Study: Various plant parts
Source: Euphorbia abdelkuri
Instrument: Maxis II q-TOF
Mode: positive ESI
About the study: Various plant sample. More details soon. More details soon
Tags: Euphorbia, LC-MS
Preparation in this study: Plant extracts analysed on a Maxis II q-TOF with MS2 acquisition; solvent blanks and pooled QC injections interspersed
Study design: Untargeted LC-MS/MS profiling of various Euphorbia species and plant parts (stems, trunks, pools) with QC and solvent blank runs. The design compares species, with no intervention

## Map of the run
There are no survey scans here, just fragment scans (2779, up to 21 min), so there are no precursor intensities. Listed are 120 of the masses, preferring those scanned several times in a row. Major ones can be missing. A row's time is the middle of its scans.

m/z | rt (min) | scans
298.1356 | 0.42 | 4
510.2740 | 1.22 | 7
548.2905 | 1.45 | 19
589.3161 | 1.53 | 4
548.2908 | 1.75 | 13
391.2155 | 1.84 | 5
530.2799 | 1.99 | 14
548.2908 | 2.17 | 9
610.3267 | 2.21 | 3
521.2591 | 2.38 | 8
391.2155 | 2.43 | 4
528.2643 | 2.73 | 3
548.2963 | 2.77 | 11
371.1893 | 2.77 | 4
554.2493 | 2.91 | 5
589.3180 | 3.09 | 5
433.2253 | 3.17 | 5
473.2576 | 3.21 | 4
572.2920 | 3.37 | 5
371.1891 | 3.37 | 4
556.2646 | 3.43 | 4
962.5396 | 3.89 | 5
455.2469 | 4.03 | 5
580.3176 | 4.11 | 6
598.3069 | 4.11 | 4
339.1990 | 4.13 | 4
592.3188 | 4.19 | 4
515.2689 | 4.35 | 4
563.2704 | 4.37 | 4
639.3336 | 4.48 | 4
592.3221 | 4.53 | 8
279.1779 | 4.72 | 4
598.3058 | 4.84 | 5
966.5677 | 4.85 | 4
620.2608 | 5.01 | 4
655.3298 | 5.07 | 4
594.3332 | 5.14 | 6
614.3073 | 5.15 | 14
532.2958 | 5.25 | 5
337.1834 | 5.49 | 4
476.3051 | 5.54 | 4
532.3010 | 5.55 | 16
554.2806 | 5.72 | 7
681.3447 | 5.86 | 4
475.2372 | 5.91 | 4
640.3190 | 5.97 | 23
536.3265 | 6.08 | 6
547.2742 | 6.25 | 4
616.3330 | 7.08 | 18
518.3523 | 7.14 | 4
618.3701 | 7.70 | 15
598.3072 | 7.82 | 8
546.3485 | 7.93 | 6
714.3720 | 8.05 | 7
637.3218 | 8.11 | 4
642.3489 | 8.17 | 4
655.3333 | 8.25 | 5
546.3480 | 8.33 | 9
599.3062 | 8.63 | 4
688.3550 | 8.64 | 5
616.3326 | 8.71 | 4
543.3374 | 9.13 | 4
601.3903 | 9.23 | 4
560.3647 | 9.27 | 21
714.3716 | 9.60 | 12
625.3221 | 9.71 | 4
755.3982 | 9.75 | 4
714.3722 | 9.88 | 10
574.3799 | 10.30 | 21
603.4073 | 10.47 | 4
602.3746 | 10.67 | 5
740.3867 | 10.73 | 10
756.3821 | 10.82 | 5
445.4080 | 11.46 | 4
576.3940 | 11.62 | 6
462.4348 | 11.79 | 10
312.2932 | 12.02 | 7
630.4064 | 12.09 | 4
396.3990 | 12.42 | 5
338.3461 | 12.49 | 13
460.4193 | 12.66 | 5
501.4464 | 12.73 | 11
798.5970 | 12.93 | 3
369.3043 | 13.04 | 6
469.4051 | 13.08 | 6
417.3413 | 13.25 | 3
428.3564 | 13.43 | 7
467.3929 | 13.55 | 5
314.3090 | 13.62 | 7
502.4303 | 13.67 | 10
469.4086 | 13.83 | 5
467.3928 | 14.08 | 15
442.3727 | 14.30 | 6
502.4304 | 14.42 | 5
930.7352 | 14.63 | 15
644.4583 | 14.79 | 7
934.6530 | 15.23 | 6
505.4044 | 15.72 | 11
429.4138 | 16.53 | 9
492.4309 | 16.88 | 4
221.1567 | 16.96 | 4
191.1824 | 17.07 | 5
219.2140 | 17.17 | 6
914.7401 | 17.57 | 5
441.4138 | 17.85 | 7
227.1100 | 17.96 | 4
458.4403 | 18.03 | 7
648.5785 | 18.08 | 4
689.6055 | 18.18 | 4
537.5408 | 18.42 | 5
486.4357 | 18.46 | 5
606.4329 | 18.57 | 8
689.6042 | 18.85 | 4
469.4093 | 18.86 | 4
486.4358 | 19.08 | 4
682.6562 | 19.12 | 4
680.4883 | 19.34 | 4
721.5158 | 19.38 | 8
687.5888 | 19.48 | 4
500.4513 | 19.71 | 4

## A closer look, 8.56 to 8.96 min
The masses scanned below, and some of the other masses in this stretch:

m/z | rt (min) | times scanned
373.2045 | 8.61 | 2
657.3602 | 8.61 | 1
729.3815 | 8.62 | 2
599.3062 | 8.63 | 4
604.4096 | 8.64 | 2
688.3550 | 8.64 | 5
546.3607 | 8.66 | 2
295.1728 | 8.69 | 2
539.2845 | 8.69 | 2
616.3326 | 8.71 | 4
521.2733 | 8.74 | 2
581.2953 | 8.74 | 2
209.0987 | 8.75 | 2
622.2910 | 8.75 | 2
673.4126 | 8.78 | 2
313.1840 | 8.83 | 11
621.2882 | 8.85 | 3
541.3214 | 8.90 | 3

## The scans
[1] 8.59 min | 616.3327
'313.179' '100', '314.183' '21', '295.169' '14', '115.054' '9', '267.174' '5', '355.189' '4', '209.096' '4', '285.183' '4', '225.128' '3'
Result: Formula candidates: C30H50NO12+, score 0.24. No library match.

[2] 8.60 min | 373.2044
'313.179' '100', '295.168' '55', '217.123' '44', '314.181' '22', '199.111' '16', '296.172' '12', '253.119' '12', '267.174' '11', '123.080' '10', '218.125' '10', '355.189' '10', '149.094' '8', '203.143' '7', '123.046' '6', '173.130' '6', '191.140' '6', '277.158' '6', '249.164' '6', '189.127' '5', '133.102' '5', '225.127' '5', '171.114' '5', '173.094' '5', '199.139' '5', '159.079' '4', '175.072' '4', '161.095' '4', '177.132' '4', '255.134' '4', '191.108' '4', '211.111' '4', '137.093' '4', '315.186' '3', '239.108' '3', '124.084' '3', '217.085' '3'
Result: C22H29O5+; most likely C22H28O5 as [M+H]+. No structure assigned.
Peaks: 123.080: C8H11O+; 133.102: C10H13+; 149.094: C10H13O+; 159.079: C11H11O+; 161.095: C11H13O+; 173.094: C12H13O+; 173.130: C13H17+; 189.127: C13H17O+; 191.108: C12H15O2+; 199.111: C14H15O+; 203.143: C14H19O+; 217.123: C14H17O2+; 225.127: C16H17O+; 249.164: C19H21+; 253.119: C17H17O2+; 267.174: C19H23O+; 277.158: C20H21O+; 355.189: C22H27O4+ (H2O lost)

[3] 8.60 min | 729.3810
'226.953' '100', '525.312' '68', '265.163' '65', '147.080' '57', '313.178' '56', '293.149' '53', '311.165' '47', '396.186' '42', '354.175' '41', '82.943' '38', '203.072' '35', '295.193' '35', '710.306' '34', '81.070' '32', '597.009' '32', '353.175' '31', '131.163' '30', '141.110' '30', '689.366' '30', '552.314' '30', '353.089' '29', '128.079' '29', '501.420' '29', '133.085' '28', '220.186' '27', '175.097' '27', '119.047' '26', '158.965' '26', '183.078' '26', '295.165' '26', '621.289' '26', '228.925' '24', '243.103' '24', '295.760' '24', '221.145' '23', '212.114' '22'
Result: Low-mass fragments fit 81.070 C6H9+. No confident formula. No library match.

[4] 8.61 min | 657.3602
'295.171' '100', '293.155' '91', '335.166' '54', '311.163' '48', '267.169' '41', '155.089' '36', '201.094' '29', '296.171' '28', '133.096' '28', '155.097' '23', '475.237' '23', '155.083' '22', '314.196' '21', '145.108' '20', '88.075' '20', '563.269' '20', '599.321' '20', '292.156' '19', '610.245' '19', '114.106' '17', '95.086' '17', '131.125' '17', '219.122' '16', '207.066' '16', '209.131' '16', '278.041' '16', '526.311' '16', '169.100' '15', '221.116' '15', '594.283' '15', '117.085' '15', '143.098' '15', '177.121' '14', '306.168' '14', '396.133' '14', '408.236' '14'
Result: Low-mass fragments fit 133.096 C5H13N2O2+, 88.075 C4H10NO+. No confident formula. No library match.

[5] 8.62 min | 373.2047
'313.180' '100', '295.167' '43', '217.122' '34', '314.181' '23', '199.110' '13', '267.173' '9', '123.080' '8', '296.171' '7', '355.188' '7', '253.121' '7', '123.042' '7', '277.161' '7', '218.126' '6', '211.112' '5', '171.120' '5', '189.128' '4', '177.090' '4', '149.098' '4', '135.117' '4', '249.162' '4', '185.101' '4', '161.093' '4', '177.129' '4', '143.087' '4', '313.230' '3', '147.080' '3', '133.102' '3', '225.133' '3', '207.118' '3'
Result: C22H29O5+; most likely C22H28O5 as [M+H]+. No structure assigned.
Peaks: 123.042: C7H7O2+; 123.080: C8H11O+; 177.090: C11H13O2+; 189.128: C13H17O+; 199.110: C14H15O+; 211.112: C15H15O+; 217.122: C14H17O2+; 253.121: C17H17O2+; 267.173: C19H23O+; 355.188: C22H27O4+ (H2O lost)

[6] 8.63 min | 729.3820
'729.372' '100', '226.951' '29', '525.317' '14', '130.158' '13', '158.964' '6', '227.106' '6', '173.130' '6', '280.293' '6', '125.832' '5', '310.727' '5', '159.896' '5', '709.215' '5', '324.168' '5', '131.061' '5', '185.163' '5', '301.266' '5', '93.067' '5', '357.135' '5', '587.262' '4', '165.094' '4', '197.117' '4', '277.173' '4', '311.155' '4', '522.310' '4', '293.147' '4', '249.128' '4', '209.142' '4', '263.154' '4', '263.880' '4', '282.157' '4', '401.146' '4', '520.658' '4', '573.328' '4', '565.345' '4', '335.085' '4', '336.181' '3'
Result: Best ion formula, uncertain: C42H53N2O9+. Another ion of the same compound would help confirm this.
Peaks: 93.067: C2H9N2O2+; 130.158: C8H20N+; 131.061: C8H7N2+; 185.163: C10H21N2O+; 197.117: C11H17O3+; 227.106: C15H15O2+; 249.128: C18H17O+; 263.154: C18H19N2+; 277.173: C12H25N2O5+; 293.147: C15H21N2O4+; 301.266: C20H33N2+; 311.155: C22H19N2+; 336.181: C18H26NO5+; 573.328: C35H45N2O5+; 587.262: C35H39O8+; 729.372: precursor

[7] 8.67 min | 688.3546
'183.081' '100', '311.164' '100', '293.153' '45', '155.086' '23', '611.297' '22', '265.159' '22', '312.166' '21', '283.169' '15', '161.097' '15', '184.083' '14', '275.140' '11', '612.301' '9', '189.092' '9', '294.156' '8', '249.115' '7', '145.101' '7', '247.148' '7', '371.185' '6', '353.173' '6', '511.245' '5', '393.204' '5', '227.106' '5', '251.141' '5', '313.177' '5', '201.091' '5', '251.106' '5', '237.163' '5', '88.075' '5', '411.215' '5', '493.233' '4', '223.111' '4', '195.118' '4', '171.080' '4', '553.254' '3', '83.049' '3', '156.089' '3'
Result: C40H50NO9+; most likely C40H46O9 as [M+NH4]+. No structure assigned.
Peaks: 145.101: C11H13+; 155.086: C12H11+; 161.097: C11H13O+; 183.081: C13H11O+; 189.092: C12H13O2+; 201.091: C13H13O2+; 223.111: C16H15O+; 227.106: C15H15O2+; 237.163: C18H21+; 247.148: C19H19+; 251.106: C17H15O2+; 251.141: C18H19O+; 265.159: C19H21O+; 275.140: C20H19O+; 283.169: C19H23O2+; 293.153: C20H21O2+; 311.164: C20H23O3+; 353.173: C22H25O4+; 371.185: C22H27O5+; 393.204: C25H29O4+; 411.215: C25H31O5+; 493.233: C33H33O4+; 511.245: C33H35O5+; 611.297: C38H43O7+ (C2H7NO2 lost)

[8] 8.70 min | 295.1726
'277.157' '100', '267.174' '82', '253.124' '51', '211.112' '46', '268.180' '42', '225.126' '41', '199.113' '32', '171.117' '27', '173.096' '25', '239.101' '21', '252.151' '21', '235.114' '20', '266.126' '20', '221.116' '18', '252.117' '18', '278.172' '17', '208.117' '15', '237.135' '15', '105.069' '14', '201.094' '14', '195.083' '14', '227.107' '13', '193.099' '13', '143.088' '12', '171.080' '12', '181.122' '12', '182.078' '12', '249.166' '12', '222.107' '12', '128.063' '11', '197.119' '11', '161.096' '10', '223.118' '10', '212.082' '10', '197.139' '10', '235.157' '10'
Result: Best ion formula, uncertain: C20H23O2+. This scan alone may not settle the call.
Peaks: 105.069: C8H9+; 161.096: C11H13O+; 171.080: C12H11O+; 171.117: C13H15+; 173.096: C12H13O+; 181.122: C11H17O2+; 193.099: C15H13+; 199.113: C14H15O+ (C6H8O lost); 211.112: C15H15O+ (C5H8O lost); 225.126: C16H17O+ (C4H6O lost); 227.107: C15H15O2+ (C5H8 lost); 249.166: C19H21+ (CH2O2 lost); 253.124: C17H17O2+ (C3H6 lost); 267.174: C19H23O+ (CO lost); 277.157: C20H21O+ (H2O lost)

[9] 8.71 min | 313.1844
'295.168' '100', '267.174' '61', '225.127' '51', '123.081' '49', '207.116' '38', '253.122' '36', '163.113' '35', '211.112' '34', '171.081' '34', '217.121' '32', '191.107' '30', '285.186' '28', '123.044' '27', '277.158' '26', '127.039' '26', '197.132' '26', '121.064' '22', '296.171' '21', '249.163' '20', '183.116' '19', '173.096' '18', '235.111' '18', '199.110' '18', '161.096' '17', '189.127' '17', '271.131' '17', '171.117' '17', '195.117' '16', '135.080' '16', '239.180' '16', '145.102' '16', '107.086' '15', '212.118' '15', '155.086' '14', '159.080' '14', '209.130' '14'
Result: Low-mass fragments fit 107.086 C8H11+. No confident formula. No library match.

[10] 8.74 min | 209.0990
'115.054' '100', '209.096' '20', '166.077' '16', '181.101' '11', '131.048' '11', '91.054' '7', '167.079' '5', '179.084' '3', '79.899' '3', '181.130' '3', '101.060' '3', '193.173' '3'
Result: Best ion formula, uncertain: C15H13O+.
Peaks: 91.054: C7H7+; 115.054: C9H7+ (C6H6O lost); 131.048: C9H7O+ (C6H6 lost); 181.101: C14H13+ (CO lost); 209.096: precursor

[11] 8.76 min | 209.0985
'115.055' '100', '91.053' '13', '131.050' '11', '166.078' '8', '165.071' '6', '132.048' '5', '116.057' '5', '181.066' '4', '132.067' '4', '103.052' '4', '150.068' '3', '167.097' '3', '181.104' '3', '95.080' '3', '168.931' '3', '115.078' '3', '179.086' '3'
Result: Best ion formula, uncertain: C15H13O+.
Peaks: 91.053: C7H7+; 115.055: C9H7+ (C6H6O lost); 131.050: C9H7O+ (C6H6 lost); 165.071: C13H9+ (C2H4O lost)

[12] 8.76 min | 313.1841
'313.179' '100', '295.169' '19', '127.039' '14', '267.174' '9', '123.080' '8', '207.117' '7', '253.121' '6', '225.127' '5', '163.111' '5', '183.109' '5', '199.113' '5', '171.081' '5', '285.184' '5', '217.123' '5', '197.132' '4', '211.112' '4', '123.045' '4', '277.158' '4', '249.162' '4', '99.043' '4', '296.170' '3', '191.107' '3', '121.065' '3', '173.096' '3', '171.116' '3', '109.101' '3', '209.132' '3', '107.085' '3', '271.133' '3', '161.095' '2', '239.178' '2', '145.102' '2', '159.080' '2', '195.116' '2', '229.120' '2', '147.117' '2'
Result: Best ion formula, uncertain: C20H25O3+.
Peaks: 99.043: C5H7O2+; 107.085: C8H11+; 109.101: C8H13+; 121.065: C8H9O+; 123.045: C7H7O2+; 123.080: C8H11O+; 127.039: C6H7O3+; 145.102: C11H13+; 147.117: C11H15+; 159.080: C11H11O+; 161.095: C11H13O+; 163.111: C11H15O+; 171.081: C12H11O+; 171.116: C13H15+; 173.096: C12H13O+; 191.107: C12H15O2+; 195.116: C15H15+; 197.132: C15H17+; 199.113: C14H15O+; 207.117: C16H15+; 209.132: C16H17+; 211.112: C15H15O+; 217.123: C14H17O2+ (C6H8O lost); 225.127: C16H17O+ (C4H8O2 lost); 229.120: C15H17O2+ (C5H8O lost); 239.178: C18H23+ (C2H2O3 lost); 249.162: C19H21+ (CH2O2 + H2O lost); 253.121: C17H17O2+ (C3H8O lost); 267.174: C19H23O+ (CH2O2 lost); 271.133: C17H19O3+ (C3H6 lost); 277.158: C20H21O+ (2 H2O lost); 285.184: C19H25O2+ (CO lost)

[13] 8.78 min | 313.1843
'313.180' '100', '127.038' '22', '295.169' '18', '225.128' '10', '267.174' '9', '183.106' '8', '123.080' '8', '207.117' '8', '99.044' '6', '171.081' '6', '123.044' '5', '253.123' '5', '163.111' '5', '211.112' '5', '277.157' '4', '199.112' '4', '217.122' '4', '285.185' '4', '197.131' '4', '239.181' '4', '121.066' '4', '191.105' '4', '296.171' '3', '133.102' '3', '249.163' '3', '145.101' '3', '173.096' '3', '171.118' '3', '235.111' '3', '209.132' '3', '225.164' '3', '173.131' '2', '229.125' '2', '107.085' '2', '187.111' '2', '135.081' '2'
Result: Best ion formula, uncertain: C20H25O3+.
Peaks: 99.044: C5H7O2+; 107.085: C8H11+; 121.066: C8H9O+; 123.044: C7H7O2+; 123.080: C8H11O+; 127.038: C6H7O3+; 133.102: C10H13+; 135.081: C9H11O+; 145.101: C11H13+; 163.111: C11H15O+; 171.081: C12H11O+; 171.118: C13H15+; 173.096: C12H13O+; 173.131: C13H17+; 187.111: C13H15O+; 191.105: C12H15O2+; 197.131: C15H17+; 199.112: C14H15O+; 207.117: C16H15+; 209.132: C16H17+; 211.112: C15H15O+; 217.122: C14H17O2+ (C6H8O lost); 225.128: C16H17O+ (C4H8O2 lost); 225.164: C17H21+ (C3H4O3 lost); 235.111: C17H15O+; 239.181: C18H23+ (C2H2O3 lost); 249.163: C19H21+ (CH2O2 + H2O lost); 253.123: C17H17O2+ (C3H8O lost); 267.174: C19H23O+ (CH2O2 lost); 277.157: C20H21O+ (2 H2O lost); 285.185: C19H25O2+ (CO lost)

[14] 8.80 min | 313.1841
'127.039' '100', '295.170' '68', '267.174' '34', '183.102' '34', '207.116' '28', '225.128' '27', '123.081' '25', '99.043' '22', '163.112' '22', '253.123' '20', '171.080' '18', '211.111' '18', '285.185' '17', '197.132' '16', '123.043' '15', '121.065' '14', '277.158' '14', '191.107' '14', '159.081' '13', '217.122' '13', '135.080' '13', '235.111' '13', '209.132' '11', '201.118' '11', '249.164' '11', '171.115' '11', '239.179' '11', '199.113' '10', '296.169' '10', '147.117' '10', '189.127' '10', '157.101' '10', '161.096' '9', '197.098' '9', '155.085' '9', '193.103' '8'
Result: Best ion formula, uncertain: C20H25O3+.
Peaks: 99.043: C5H7O2+; 121.065: C8H9O+; 123.043: C7H7O2+; 123.081: C8H11O+; 127.039: C6H7O3+; 135.080: C9H11O+; 147.117: C11H15+; 155.085: C12H11+; 157.101: C12H13+; 159.081: C11H11O+; 161.096: C11H13O+; 163.112: C11H15O+; 171.080: C12H11O+; 171.115: C13H15+; 183.102: C10H15O3+; 189.127: C13H17O+; 191.107: C12H15O2+; 193.103: C15H13+; 197.132: C15H17+; 199.113: C14H15O+; 207.116: C16H15+; 209.132: C16H17+; 211.111: C15H15O+; 217.122: C14H17O2+ (C6H8O lost); 225.128: C16H17O+ (C4H8O2 lost); 235.111: C17H15O+; 239.179: C18H23+ (C2H2O3 lost); 249.164: C19H21+ (CH2O2 + H2O lost); 253.123: C17H17O2+ (C3H8O lost); 267.174: C19H23O+ (CH2O2 lost); 277.158: C20H21O+ (2 H2O lost); 285.185: C19H25O2+ (CO lost)

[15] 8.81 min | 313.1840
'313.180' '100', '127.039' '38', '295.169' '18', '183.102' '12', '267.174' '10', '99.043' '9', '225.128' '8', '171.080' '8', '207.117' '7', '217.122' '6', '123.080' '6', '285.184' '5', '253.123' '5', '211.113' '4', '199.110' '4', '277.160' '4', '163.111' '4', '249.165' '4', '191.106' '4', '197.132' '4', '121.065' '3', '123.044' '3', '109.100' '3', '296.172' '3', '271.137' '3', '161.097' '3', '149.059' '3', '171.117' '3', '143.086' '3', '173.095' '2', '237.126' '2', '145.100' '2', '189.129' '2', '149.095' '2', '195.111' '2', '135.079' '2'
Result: Best ion formula, uncertain: C20H25O3+.
Peaks: 99.043: C5H7O2+; 109.100: C8H13+; 121.065: C8H9O+; 123.044: C7H7O2+; 123.080: C8H11O+; 127.039: C6H7O3+; 135.079: C9H11O+; 143.086: C11H11+; 145.100: C11H13+; 149.059: C9H9O2+; 149.095: C10H13O+; 161.097: C11H13O+; 163.111: C11H15O+; 171.080: C12H11O+; 171.117: C13H15+; 173.095: C12H13O+; 183.102: C10H15O3+; 189.129: C13H17O+; 191.106: C12H15O2+; 197.132: C15H17+; 199.110: C14H15O+; 207.117: C16H15+; 211.113: C15H15O+; 217.122: C14H17O2+ (C6H8O lost); 225.128: C16H17O+ (C4H8O2 lost); 237.126: C17H17O+ (C3H8O2 lost); 249.165: C19H21+ (CH2O2 + H2O lost); 253.123: C17H17O2+ (C3H8O lost); 267.174: C19H23O+ (CH2O2 lost); 277.160: C20H21O+ (2 H2O lost); 285.184: C19H25O2+ (CO lost)

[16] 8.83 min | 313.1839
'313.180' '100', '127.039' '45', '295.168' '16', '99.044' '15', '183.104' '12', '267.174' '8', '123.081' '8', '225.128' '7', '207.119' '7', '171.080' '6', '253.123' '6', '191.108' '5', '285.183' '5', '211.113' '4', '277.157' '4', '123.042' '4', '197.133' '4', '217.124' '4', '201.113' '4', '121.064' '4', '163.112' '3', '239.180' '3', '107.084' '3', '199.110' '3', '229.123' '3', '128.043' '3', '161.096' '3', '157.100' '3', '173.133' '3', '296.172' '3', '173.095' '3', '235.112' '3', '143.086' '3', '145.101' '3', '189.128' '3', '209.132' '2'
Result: Best ion formula, uncertain: C20H25O3+.
Peaks: 99.044: C5H7O2+; 107.084: C8H11+; 121.064: C8H9O+; 123.042: C7H7O2+; 123.081: C8H11O+; 127.039: C6H7O3+; 143.086: C11H11+; 145.101: C11H13+; 157.100: C12H13+; 161.096: C11H13O+; 163.112: C11H15O+; 171.080: C12H11O+; 173.095: C12H13O+; 173.133: C13H17+; 189.128: C13H17O+; 191.108: C12H15O2+; 197.133: C15H17+; 199.110: C14H15O+; 209.132: C16H17+; 211.113: C15H15O+; 217.124: C14H17O2+ (C6H8O lost); 225.128: C16H17O+ (C4H8O2 lost); 229.123: C15H17O2+ (C5H8O lost); 235.112: C17H15O+; 239.180: C18H23+ (C2H2O3 lost); 253.123: C17H17O2+ (C3H8O lost); 267.174: C19H23O+ (CH2O2 lost); 277.157: C20H21O+ (2 H2O lost); 285.183: C19H25O2+ (CO lost)

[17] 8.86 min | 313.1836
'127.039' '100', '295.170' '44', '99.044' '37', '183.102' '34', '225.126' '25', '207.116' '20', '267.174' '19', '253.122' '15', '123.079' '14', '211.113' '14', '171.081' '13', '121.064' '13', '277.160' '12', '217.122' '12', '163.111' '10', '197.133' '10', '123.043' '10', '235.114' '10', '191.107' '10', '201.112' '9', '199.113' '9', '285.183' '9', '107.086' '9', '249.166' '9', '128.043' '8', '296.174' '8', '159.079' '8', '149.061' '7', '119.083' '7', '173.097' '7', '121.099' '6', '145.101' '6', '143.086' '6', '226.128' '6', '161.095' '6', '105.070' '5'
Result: Best ion formula, uncertain: C20H25O3+.
Peaks: 99.044: C5H7O2+; 105.070: C8H9+; 107.086: C8H11+; 121.064: C8H9O+; 121.099: C9H13+; 123.043: C7H7O2+; 123.079: C8H11O+; 127.039: C6H7O3+; 143.086: C11H11+; 145.101: C11H13+; 149.061: C9H9O2+; 159.079: C11H11O+; 161.095: C11H13O+; 163.111: C11H15O+; 171.081: C12H11O+; 173.097: C12H13O+; 183.102: C10H15O3+; 191.107: C12H15O2+; 197.133: C15H17+; 199.113: C14H15O+; 207.116: C16H15+; 211.113: C15H15O+; 217.122: C14H17O2+ (C6H8O lost); 225.126: C16H17O+ (C4H8O2 lost); 235.114: C17H15O+; 249.166: C19H21+ (CH2O2 + H2O lost); 253.122: C17H17O2+ (C3H8O lost); 267.174: C19H23O+ (CH2O2 lost); 277.160: C20H21O+ (2 H2O lost); 285.183: C19H25O2+ (CO lost)

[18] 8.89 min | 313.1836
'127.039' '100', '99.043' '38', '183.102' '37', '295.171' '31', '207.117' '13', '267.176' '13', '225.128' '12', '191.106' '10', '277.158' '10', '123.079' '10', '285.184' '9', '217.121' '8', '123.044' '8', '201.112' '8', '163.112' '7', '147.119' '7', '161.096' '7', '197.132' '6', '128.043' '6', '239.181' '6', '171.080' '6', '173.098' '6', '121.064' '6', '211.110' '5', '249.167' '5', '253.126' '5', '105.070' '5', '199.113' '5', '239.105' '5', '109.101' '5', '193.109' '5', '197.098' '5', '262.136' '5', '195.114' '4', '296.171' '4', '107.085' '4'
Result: Best ion formula, uncertain: C20H25O3+.
Peaks: 99.043: C5H7O2+; 105.070: C8H9+; 107.085: C8H11+; 109.101: C8H13+; 121.064: C8H9O+; 123.044: C7H7O2+; 123.079: C8H11O+; 127.039: C6H7O3+; 161.096: C11H13O+; 163.112: C11H15O+; 171.080: C12H11O+; 183.102: C10H15O3+; 191.106: C12H15O2+; 195.114: C15H15+; 197.132: C15H17+; 199.113: C14H15O+; 207.117: C16H15+; 211.110: C15H15O+; 217.121: C14H17O2+ (C6H8O lost); 225.128: C16H17O+ (C4H8O2 lost); 239.105: C16H15O2+ (C4H10O lost); 239.181: C18H23+ (C2H2O3 lost); 267.176: C19H23O+ (CH2O2 lost); 277.158: C20H21O+ (2 H2O lost); 285.184: C19H25O2+ (CO lost)

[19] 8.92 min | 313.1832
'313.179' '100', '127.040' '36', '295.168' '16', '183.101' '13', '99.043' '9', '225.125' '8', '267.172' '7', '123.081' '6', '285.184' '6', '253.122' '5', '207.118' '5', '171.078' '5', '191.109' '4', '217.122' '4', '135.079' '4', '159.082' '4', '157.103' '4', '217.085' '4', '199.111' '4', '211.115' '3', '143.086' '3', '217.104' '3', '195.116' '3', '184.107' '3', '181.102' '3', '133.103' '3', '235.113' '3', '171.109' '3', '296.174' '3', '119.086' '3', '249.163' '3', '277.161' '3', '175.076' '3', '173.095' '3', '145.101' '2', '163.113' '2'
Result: Best ion formula, uncertain: C20H25O3+.
Peaks: 99.043: C5H7O2+; 119.086: C9H11+; 123.081: C8H11O+; 127.040: C6H7O3+; 133.103: C10H13+; 135.079: C9H11O+; 143.086: C11H11+; 145.101: C11H13+; 159.082: C11H11O+; 163.113: C11H15O+; 171.078: C12H11O+; 173.095: C12H13O+; 175.076: C11H11O2+; 181.102: C14H13+; 183.101: C10H15O3+; 195.116: C15H15+; 199.111: C14H15O+; 207.118: C16H15+; 217.085: C13H13O3+ (C7H12 lost); 217.122: C14H17O2+ (C6H8O lost); 225.125: C16H17O+ (C4H8O2 lost); 235.113: C17H15O+; 249.163: C19H21+ (CH2O2 + H2O lost); 253.122: C17H17O2+ (C3H8O lost); 267.172: C19H23O+ (CH2O2 lost); 277.161: C20H21O+ (2 H2O lost); 285.184: C19H25O2+ (CO lost)

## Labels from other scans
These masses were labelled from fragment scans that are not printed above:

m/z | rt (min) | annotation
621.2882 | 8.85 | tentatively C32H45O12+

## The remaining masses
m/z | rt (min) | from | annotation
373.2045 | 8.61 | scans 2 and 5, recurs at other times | probably C22H28O5 [M+H]+ (perhaps background, or a peak's tail)
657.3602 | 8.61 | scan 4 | no label
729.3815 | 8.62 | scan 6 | tentatively C42H53N2O9+
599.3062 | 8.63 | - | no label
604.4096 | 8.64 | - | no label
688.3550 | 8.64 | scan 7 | probably C40H46O9 [M+NH4]+
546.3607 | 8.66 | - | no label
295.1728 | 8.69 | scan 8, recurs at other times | tentatively C20H23O2+ (perhaps background, or a peak's tail)
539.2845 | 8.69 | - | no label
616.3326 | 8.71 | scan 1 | no label
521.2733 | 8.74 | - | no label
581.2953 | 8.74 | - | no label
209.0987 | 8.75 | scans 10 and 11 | tentatively C15H13O+
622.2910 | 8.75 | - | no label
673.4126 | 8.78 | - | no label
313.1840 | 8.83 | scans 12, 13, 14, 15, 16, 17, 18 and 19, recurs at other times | tentatively C20H25O3+ (perhaps background, or a peak's tail)
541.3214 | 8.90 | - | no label